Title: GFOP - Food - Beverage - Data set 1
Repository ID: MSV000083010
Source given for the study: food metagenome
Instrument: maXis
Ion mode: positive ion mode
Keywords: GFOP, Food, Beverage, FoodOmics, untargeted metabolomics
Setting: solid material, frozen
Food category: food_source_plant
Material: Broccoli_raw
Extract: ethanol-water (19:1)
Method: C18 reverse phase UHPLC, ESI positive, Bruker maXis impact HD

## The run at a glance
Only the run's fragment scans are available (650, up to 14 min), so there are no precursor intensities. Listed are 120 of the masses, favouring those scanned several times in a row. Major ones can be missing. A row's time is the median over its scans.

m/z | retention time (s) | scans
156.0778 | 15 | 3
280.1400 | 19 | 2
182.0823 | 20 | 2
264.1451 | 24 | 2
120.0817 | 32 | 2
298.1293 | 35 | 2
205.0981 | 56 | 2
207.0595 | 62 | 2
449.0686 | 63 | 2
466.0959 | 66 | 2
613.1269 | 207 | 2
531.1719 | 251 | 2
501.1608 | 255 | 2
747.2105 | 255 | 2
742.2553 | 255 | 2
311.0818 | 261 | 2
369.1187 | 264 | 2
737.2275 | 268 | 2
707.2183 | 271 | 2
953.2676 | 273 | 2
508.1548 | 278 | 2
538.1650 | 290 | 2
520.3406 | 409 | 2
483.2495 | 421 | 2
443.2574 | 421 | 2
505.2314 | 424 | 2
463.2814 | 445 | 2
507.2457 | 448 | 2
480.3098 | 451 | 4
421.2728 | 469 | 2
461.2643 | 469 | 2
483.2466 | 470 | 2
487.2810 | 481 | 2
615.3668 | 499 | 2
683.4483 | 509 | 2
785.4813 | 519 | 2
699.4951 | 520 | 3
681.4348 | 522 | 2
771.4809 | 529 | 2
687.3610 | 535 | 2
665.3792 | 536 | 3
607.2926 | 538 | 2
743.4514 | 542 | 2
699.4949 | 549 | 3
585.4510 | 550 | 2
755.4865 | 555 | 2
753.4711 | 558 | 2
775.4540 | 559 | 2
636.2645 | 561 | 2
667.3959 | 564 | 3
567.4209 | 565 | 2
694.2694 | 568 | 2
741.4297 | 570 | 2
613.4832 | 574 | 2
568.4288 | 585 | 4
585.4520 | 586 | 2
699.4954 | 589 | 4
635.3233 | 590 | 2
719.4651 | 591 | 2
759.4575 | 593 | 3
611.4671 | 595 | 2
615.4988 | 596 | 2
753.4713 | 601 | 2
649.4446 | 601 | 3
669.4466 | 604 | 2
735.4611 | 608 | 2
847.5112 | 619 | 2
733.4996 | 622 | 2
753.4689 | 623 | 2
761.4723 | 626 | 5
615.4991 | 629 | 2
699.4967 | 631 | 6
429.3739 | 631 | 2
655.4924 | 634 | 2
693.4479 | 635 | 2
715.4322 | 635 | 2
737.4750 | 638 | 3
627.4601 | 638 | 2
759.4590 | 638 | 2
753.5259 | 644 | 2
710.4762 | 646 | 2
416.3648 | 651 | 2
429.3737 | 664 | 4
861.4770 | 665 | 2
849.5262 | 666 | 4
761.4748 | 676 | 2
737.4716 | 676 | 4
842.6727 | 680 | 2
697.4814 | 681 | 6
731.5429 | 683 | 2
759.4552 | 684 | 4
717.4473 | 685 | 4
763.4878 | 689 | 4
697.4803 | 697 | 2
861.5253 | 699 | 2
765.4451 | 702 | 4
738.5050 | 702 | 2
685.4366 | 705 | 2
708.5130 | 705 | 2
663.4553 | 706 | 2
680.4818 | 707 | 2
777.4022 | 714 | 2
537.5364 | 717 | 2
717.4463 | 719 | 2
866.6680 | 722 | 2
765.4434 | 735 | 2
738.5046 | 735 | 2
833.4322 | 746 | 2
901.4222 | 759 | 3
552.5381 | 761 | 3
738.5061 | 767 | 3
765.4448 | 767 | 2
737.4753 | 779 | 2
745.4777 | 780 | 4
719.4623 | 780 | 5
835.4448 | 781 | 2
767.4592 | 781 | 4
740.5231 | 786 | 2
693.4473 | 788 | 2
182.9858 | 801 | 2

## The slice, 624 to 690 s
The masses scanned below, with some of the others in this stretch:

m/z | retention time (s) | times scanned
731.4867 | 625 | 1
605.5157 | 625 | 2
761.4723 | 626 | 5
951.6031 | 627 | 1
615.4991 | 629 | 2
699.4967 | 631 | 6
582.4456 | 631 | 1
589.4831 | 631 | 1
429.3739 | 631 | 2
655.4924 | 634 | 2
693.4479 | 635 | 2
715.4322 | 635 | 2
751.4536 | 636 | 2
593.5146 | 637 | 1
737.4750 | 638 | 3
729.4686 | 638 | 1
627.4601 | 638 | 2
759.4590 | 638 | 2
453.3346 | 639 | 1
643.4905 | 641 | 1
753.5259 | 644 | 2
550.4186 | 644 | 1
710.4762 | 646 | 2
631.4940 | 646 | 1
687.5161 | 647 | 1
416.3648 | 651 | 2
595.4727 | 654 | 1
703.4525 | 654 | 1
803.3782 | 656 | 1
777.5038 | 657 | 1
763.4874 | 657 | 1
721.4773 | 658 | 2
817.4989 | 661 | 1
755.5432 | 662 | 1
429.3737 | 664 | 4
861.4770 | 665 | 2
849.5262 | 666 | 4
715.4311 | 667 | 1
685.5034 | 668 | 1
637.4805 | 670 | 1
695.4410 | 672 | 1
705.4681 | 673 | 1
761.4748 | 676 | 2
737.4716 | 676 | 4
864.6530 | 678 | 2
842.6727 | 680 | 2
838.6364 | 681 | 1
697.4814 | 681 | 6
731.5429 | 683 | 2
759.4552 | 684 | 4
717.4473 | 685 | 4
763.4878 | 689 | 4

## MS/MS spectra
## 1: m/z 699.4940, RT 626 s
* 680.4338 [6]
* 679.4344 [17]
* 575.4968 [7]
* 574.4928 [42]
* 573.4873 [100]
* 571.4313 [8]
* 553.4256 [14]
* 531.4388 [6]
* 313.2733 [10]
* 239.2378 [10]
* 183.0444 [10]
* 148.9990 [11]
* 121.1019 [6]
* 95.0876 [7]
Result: [M+H]+ of C39H71O8P; a weak lead is CCC=CCC=CCC=CCCCCCCCC(=O)OC(COC(=O)CCCCCCCCCCCCCCC)COP(=O)(O)OCC or something close to it. Estimated probability 0.65. Class: Glycerophospholipids.
Assigned peaks: 95.0876: C7H11+; 121.1019: C9H13+; 148.9990: C4H6O4P+; 239.2378: C16H31O+; 313.2733: C19H37O3+

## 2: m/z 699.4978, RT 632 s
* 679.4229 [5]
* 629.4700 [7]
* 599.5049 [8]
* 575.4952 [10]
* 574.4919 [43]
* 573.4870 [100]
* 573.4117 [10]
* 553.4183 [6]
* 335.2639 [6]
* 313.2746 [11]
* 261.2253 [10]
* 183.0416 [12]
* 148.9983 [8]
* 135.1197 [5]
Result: [M+H]+ of C39H71O8P; a weak lead is CCC=CCC=CCC=CCCCCCCCC(=O)OC(COC(=O)CCCCCCCCCCCCCCC)COP(=O)(O)OCC or something close to it. Estimated probability 0.65. Class: Glycerophospholipids.
Assigned peaks: 183.0416: C5H12O5P+; 261.2253: C18H29O+; 313.2746: C19H37O3+; 599.5049: C39H67O4+

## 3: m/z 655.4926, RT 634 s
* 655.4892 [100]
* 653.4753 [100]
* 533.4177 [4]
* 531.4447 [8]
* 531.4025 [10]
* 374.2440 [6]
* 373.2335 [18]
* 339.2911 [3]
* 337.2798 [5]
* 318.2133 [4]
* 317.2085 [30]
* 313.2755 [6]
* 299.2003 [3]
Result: Ion formula C39H68NaO6+; adduct and structure open.

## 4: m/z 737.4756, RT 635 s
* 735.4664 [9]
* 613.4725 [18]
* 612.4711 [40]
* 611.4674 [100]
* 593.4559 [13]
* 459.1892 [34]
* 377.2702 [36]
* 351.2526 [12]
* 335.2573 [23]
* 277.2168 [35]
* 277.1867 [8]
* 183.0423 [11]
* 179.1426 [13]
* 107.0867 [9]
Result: By mass alone: 107.0867 C8H11+.

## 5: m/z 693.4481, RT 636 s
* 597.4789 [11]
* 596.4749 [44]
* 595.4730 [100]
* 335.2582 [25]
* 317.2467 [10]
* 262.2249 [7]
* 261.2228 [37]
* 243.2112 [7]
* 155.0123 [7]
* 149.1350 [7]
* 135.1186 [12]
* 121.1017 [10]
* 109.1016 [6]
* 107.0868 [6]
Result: Probably PA 36:6, C39H65O8P, as [M+H]+. Estimated probability 0.74.
Assigned peaks: 107.0868: C8H11+; 109.1016: C8H13+; 121.1017: C9H13+; 135.1186: C10H15+; 243.2112: C18H27+; 261.2228: C18H29O+; 317.2467: C21H33O2+; 335.2582: C21H35O3+; 595.4730: C39H63O4+

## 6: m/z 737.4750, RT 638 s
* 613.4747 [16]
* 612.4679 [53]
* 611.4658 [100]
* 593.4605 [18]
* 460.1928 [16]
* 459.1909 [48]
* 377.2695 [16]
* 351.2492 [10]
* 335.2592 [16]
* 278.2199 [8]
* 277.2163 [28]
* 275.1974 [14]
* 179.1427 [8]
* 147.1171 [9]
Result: Unassigned.

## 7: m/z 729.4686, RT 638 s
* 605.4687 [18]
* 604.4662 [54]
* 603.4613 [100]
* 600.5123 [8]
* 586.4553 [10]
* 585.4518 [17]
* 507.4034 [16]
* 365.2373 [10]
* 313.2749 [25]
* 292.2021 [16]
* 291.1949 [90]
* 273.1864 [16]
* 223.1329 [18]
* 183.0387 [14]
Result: Candidate ion formulas, none certain: C41H65N2O9+, score 0.32.

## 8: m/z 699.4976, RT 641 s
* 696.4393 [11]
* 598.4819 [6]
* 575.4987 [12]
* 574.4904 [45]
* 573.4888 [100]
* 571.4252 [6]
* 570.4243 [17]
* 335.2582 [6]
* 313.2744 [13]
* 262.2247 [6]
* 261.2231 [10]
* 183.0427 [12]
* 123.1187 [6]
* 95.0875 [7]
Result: [M+H]+ of C39H71O8P; a weak lead is CCC=CCC=CCC=CCCCCCCCC(=O)OC(COC(=O)CCCCCCCCCCCCCCC)COP(=O)(O)OCC or something close to it. Estimated probability 0.66. Class: Glycerophospholipids.
Assigned peaks: 95.0875: C7H11+; 123.1187: C9H15+; 183.0427: C5H12O5P+; 261.2231: C18H29O+; 313.2744: C19H37O3+; 335.2582: C21H35O3+; 573.4888: C37H65O4+

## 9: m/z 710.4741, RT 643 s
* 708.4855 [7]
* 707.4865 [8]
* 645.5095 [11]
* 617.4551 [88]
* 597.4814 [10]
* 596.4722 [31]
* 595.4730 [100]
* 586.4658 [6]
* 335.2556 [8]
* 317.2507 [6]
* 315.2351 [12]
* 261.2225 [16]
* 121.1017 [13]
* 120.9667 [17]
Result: Best ion formula, uncertain: C39H69NO8P+. Estimated probability 0.85. Class: Glycerophospholipids.
Assigned peaks: 121.1017: C9H13+; 261.2225: C18H29O+; 315.2351: C21H31O2+; 317.2507: C21H33O2+; 617.4551: C34H66O7P+

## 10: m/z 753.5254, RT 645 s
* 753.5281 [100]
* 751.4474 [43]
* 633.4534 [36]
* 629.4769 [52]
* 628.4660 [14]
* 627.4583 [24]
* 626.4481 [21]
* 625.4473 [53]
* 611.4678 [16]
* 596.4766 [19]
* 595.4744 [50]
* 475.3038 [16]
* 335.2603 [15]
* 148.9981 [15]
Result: Unknown.

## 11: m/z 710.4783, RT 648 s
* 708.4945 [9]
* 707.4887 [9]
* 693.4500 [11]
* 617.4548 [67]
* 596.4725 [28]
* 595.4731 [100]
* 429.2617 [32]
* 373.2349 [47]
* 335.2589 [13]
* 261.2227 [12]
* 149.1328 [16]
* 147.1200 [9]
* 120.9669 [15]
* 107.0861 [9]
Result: Best ion formula, uncertain: C39H69NO8P+. Estimated probability 0.76. Class: Glycerophospholipids.
Assigned peaks: 107.0861: C8H11+; 149.1328: C11H17+; 261.2227: C18H29O+; 335.2589: C21H35O3+; 373.2349: C16H38O7P+; 617.4548: C34H66O7P+; 693.4500: C39H66O8P+

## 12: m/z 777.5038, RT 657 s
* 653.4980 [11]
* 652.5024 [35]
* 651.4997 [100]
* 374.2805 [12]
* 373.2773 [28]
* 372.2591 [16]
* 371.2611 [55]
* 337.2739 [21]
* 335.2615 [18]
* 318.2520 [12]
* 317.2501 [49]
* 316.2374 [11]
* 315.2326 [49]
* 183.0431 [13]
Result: Best ion formula, uncertain: C44H74O9P+. Estimated probability 0.68.
Assigned peaks: 183.0431: C5H12O5P+; 315.2326: C21H31O2+; 317.2501: C21H33O2+; 335.2615: C21H35O3+; 337.2739: C21H37O3+; 373.2773: C24H37O3+

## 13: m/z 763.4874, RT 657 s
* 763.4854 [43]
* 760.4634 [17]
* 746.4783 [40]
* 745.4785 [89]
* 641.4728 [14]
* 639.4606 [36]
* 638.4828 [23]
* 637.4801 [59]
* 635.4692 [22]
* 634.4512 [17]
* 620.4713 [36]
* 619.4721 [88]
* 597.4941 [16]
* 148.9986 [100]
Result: Precursor loses H2O to 745.4785, C5H7NO3 to 634.4512.

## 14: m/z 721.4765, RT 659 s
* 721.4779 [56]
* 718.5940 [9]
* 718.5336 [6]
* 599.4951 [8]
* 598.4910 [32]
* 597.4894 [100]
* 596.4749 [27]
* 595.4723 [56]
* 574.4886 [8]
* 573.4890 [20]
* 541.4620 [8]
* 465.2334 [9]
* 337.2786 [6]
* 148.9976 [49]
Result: Likely CCC=CCC=CCC=CCCCCCCCC(=O)OC(COC(=O)CCCCCCCCCCCCCCC)COP(=O)(O)OCC or a close isomer (C39H71O8P, [M+Na]+). Estimated probability 0.86. Class: Glycerophospholipids.
Candidates for C39H71O8P [M+Na]+, with the chance of each: CCC=CCC=CCC=CCCCCCCCC(=O)OC(COC(=O)CCCCCCCCCCCCCCC)COP(=O)(O)OCC: 0.30; CCCC=CCC=CCCCCCCCC(=O)OC(COC(=O)CCCCCCCC=CCCCCCCCC)COP(=O)(O)OCC: 0.04; CCC=CCC=CCC=CCCCCCCCCCC(=O)OC(COC(=O)CCCCCCCCCCCCC)COP(=O)(O)OCC: 0.03; something else: 0.63
Assigned peaks: 148.9976: C2H7NaO4P+; 337.2786: C21H37O3+; 597.4894: C37H66NaO4+; 721.4779: C39H71NaO8P+ (precursor)

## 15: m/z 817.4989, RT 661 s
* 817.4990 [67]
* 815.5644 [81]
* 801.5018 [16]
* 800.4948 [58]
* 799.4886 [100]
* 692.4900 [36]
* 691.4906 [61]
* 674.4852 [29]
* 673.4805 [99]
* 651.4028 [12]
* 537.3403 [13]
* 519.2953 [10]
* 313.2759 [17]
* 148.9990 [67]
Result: Ion formula C44H75NaO10P+; adduct and structure open. This scan alone may not settle the call.

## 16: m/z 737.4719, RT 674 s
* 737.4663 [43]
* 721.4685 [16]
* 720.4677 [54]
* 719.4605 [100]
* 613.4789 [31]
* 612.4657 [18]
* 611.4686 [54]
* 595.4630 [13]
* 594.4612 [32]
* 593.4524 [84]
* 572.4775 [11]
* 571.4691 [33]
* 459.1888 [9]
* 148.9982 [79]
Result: Precursor loses H2O to 719.4605. Candidate ion formulas, none certain: C36H70N2O11P+, score 0.26; C43H65N2O8+, score 0.11.

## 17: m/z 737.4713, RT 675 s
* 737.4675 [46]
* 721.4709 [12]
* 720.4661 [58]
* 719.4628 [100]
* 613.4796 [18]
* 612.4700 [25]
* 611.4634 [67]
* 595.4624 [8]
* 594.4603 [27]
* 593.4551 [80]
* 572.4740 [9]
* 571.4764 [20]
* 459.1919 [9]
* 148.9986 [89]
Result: Precursor loses H2O to 719.4628. Candidate ion formulas, none certain: C36H70N2O11P+, score 0.16.

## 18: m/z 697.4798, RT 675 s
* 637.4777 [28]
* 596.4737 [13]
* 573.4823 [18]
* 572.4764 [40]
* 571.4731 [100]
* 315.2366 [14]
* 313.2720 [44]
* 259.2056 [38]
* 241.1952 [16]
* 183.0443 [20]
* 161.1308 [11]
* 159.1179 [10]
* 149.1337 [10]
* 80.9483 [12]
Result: Ion C39H70O8P+, likely [M+H]+ of C39H69O8P; structure open. Estimated probability 0.74. Class: Glycerophospholipids.
Candidates for C39H69O8P [M+H]+, with the chance of each: CCC=CCC=CCC=CCC=CCCCCC(=O)OC(COC(=O)CCCCCCCCCCCCCCC)COP(=O)(O)OCC: 0.20; CCC=CCC=CCC=CCCCCCCCCCC(=O)OC(COC(=O)CCCCCCCC=CCCCC)COP(=O)(O)OCC: 0.12; CCC=CCC=CCC=CCCCCCCCC(=O)OC(COC(=O)CCCCCCCC=CCCCCCC)COP(=O)(O)OCC: 0.07; CCC=CCC=CCC=CCCCCCC(=O)OC(COC(=O)CCCCCCCC=CCCCCCCCC)COP(=O)(O)OCC: 0.07; CCCCC=CCC=CCCCCCCCC(=O)OCC(COP(=O)(O)OCC)OC(=O)CCCCCCCC=CCC=CCCCC: 0.06; something else: 0.48
Assigned peaks: 149.1337: C11H17+; 159.1179: C12H15+; 241.1952: C18H25+; 259.2056: C18H27O+; 315.2366: C21H31O2+; 571.4731: C37H63O4+

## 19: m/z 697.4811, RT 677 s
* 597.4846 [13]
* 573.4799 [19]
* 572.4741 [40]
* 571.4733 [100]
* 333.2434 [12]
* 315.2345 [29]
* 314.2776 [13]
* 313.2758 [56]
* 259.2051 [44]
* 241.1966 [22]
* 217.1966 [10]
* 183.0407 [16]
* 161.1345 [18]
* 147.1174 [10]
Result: Likely CCCCCCC=CCCCCCCCC(=O)OC(COC(=O)CCCCCCCCCCCCCCC)COP(=O)(O)OCC or a close isomer (C37H71O8P, [M+Na]+). Estimated probability 0.84. Class: Glycerophospholipids. This scan alone may not settle the call.
Candidates for C37H71O8P [M+Na]+, with the chance of each: CCCCCCC=CCCCCCCCC(=O)OC(COC(=O)CCCCCCCCCCCCCCC)COP(=O)(O)OCC: 0.39; CCCCCCCCC=CCCCCCCCC(=O)OC(COC(=O)CCCCCCCCCCCCC)COP(=O)(O)OCC: 0.05; CCCCC=CCCCCCCCC(=O)OC(COC(=O)CCCCCCCCCCCCCCCCC)COP(=O)(O)OCC: 0.04; CCCCCC=CCCCCCCCC(=O)OC(COC(=O)CCCCCCCCCCCCCCCC)COP(=O)(O)OCC: 0.03; something else: 0.49
Assigned peaks: 147.1174: C11H15+; 161.1345: C12H17+; 217.1966: C16H25+; 241.1966: C18H25+; 313.2758: C19H37O3+; 315.2345: C21H31O2+; 571.4733: C35H64NaO4+

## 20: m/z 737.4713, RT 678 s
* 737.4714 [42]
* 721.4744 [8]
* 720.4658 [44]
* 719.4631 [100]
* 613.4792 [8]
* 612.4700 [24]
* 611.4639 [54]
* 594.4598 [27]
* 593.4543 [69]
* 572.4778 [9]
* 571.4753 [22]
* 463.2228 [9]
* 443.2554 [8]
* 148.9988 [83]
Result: Precursor loses H2O to 719.4631. Candidate ion formulas, none certain: C36H70N2O11P+, score 0.19.

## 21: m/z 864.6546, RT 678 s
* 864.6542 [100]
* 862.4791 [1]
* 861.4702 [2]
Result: Ion formula C48H91NNaO10+; adduct and structure open. This ion alone may not settle the call.

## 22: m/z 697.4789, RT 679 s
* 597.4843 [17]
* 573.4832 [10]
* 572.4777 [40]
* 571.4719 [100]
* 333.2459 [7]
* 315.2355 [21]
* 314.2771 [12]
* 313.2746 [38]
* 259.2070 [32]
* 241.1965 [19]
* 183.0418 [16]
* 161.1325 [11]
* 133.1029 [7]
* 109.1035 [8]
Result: Ion C39H70O8P+, likely [M+H]+ of C39H69O8P; structure open. Estimated probability 0.87. Class: Glycerophospholipids.
Assigned peaks: 133.1029: C10H13+; 161.1325: C12H17+; 183.0418: C5H12O5P+; 241.1965: C18H25+; 259.2070: C18H27O+; 313.2746: C19H37O3+; 315.2355: C21H31O2+; 333.2459: C21H33O3+

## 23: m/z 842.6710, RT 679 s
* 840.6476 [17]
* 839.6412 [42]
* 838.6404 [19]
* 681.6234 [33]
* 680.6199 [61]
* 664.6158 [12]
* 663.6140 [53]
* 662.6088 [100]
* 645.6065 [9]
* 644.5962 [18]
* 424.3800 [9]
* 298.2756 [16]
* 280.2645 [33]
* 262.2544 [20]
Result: A weak lead: HexCer 42:2;O4, C48H91NO10, [M+H]+. Estimated probability 0.63.
Assigned peaks: 262.2544: C18H32N+; 280.2645: C18H34NO+; 298.2756: C18H36NO2+; 424.3800: C26H50NO3+; 644.5962: C42H78NO3+; 662.6088: C42H80NO4+; 663.6140: C46H79O2+; 680.6199: C42H82NO5+; 681.6234: C46H81O3+

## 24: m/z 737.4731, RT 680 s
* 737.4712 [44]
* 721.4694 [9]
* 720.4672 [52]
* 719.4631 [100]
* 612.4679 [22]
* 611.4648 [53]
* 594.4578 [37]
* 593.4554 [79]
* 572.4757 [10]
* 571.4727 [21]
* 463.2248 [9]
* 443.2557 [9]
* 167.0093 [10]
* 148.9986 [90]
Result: Precursor loses H2O to 719.4631. Candidate ion formulas, none certain: C36H70N2O11P+, score 0.25; C43H65N2O8+, score 0.16.

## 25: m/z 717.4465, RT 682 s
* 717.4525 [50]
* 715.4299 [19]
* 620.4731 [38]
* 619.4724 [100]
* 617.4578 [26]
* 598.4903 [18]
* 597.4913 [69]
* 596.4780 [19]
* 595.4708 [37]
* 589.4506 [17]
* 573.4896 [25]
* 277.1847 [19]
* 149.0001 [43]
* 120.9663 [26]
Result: Ion C39H67NaO8P+, likely [M+Na]+ of C39H67O8P; structure open. Estimated probability 0.74. Class: Glycerophospholipids.
Assigned peaks: 595.4708: C37H64NaO4+; 597.4913: C37H66NaO4+; 619.4724: C39H64NaO4+; 717.4525: C39H67NaO8P+ (precursor)

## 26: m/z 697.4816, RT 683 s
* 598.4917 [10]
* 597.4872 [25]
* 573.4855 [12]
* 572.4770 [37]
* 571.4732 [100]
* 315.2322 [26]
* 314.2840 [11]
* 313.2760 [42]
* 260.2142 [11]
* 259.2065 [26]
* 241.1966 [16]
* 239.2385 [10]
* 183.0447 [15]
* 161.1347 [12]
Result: Ion C39H70O8P+, likely [M+H]+ of C39H69O8P; structure open. Estimated probability 0.88. Class: Glycerophospholipids.
Assigned peaks: 161.1347: C12H17+; 183.0447: C12H7O2+; 239.2385: C16H31O+; 241.1966: C18H25+; 259.2065: C18H27O+; 313.2760: C19H37O3+; 315.2322: C21H31O2+; 571.4732: C37H63O4+; 597.4872: C39H65O4+

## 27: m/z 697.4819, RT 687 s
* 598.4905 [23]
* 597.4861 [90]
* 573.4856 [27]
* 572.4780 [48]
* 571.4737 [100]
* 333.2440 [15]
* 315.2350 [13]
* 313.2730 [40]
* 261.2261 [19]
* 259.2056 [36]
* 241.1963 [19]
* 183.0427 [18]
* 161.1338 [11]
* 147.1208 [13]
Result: Best ion formula, uncertain: C39H70O8P+. This ion alone may not settle the call. Estimated probability 0.65.
Assigned peaks: 161.1338: C12H17+; 183.0427: C5H12O5P+; 241.1963: C18H25+; 259.2056: C18H27O+; 313.2730: C19H37O3+; 315.2350: C21H31O2+; 333.2440: C21H33O3+; 571.4737: C37H63O4+; 597.4861: C39H65O4+

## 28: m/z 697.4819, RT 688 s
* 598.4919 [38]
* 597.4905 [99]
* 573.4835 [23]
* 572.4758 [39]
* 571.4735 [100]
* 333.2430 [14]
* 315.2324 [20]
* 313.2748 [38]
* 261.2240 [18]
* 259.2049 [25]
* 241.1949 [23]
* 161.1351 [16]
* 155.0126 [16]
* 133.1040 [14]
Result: Ion C39H70O8P+, likely [M+H]+ of C39H69O8P; structure open. Estimated probability 0.87. Class: Glycerophospholipids.
Assigned peaks: 241.1949: C18H25+; 259.2049: C18H27O+; 261.2240: C18H29O+; 313.2748: C19H37O3+; 315.2324: C21H31O2+; 333.2430: C21H33O3+; 571.4735: C37H63O4+; 597.4905: C39H65O4+

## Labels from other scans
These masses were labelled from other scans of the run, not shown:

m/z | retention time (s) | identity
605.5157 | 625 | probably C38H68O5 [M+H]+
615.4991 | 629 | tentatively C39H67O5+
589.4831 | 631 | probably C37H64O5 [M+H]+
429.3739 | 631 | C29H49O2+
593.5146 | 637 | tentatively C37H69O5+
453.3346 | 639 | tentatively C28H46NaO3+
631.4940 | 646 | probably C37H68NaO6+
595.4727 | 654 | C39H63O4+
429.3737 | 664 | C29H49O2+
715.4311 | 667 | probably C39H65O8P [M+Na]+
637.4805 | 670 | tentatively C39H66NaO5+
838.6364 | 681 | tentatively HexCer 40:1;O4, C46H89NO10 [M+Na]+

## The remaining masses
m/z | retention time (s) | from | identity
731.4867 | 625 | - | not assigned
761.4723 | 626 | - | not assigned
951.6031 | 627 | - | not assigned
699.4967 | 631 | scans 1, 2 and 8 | tentatively CCC=CCC=CCC=CCCCCCCCC(=O)OC(COC(=O)CCCCCCCCCCCCCCC)COP(=O)(O)OCC or an isomer, C39H71O8P [M+H]+
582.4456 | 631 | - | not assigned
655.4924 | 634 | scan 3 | probably C39H68NaO6+
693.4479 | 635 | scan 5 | likely PA 36:6, C39H65O8P [M+H]+
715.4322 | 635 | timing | probably [M+Na]+ of the molecule that gives 693.4479 (likely PA 36:6)
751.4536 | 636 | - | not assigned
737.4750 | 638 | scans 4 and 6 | not assigned
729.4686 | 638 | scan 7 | not assigned
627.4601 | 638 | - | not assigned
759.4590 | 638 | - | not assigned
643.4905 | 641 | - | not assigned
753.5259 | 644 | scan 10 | not assigned
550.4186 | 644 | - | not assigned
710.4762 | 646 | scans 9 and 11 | tentatively C39H69NO8P+
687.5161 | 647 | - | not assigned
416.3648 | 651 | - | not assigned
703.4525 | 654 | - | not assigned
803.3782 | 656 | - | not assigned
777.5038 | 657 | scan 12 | tentatively C44H74O9P+
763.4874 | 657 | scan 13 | not assigned
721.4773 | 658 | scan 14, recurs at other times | likely CCC=CCC=CCC=CCCCCCCCC(=O)OC(COC(=O)CCCCCCCCCCCCCCC)COP(=O)(O)OCC or an isomer, C39H71O8P [M+Na]+ (perhaps background, or a peak's tail)
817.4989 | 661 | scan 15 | probably C44H75NaO10P+
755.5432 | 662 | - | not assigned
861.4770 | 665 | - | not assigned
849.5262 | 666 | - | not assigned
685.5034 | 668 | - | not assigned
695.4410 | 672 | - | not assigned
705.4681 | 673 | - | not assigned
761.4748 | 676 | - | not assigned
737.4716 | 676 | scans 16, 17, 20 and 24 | not assigned
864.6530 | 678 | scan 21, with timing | probably [M+Na]+ of the molecule that gives 842.6727 (tentatively HexCer 42:2;O4)
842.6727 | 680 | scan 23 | tentatively HexCer 42:2;O4, C48H91NO10 [M+H]+
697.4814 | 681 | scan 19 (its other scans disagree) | likely CCCCCCC=CCCCCCCCC(=O)OC(COC(=O)CCCCCCCCCCCCCCC)COP(=O)(O)OCC or an isomer, C37H71O8P [M+Na]+
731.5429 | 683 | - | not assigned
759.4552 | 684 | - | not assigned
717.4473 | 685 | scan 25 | probably C39H67O8P [M+Na]+
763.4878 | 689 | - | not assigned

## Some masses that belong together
- At 635 s, 2 masses probably come from one molecule, likely PA 36:6 (C39H65O8P): 693.4479 [M+H]+ and 715.4322 [M+Na]+.
- At 680 s, 2 masses probably come from one molecule, tentatively HexCer 42:2;O4 (C48H91NO10): 842.6727 [M+H]+ and 864.6530 [M+Na]+.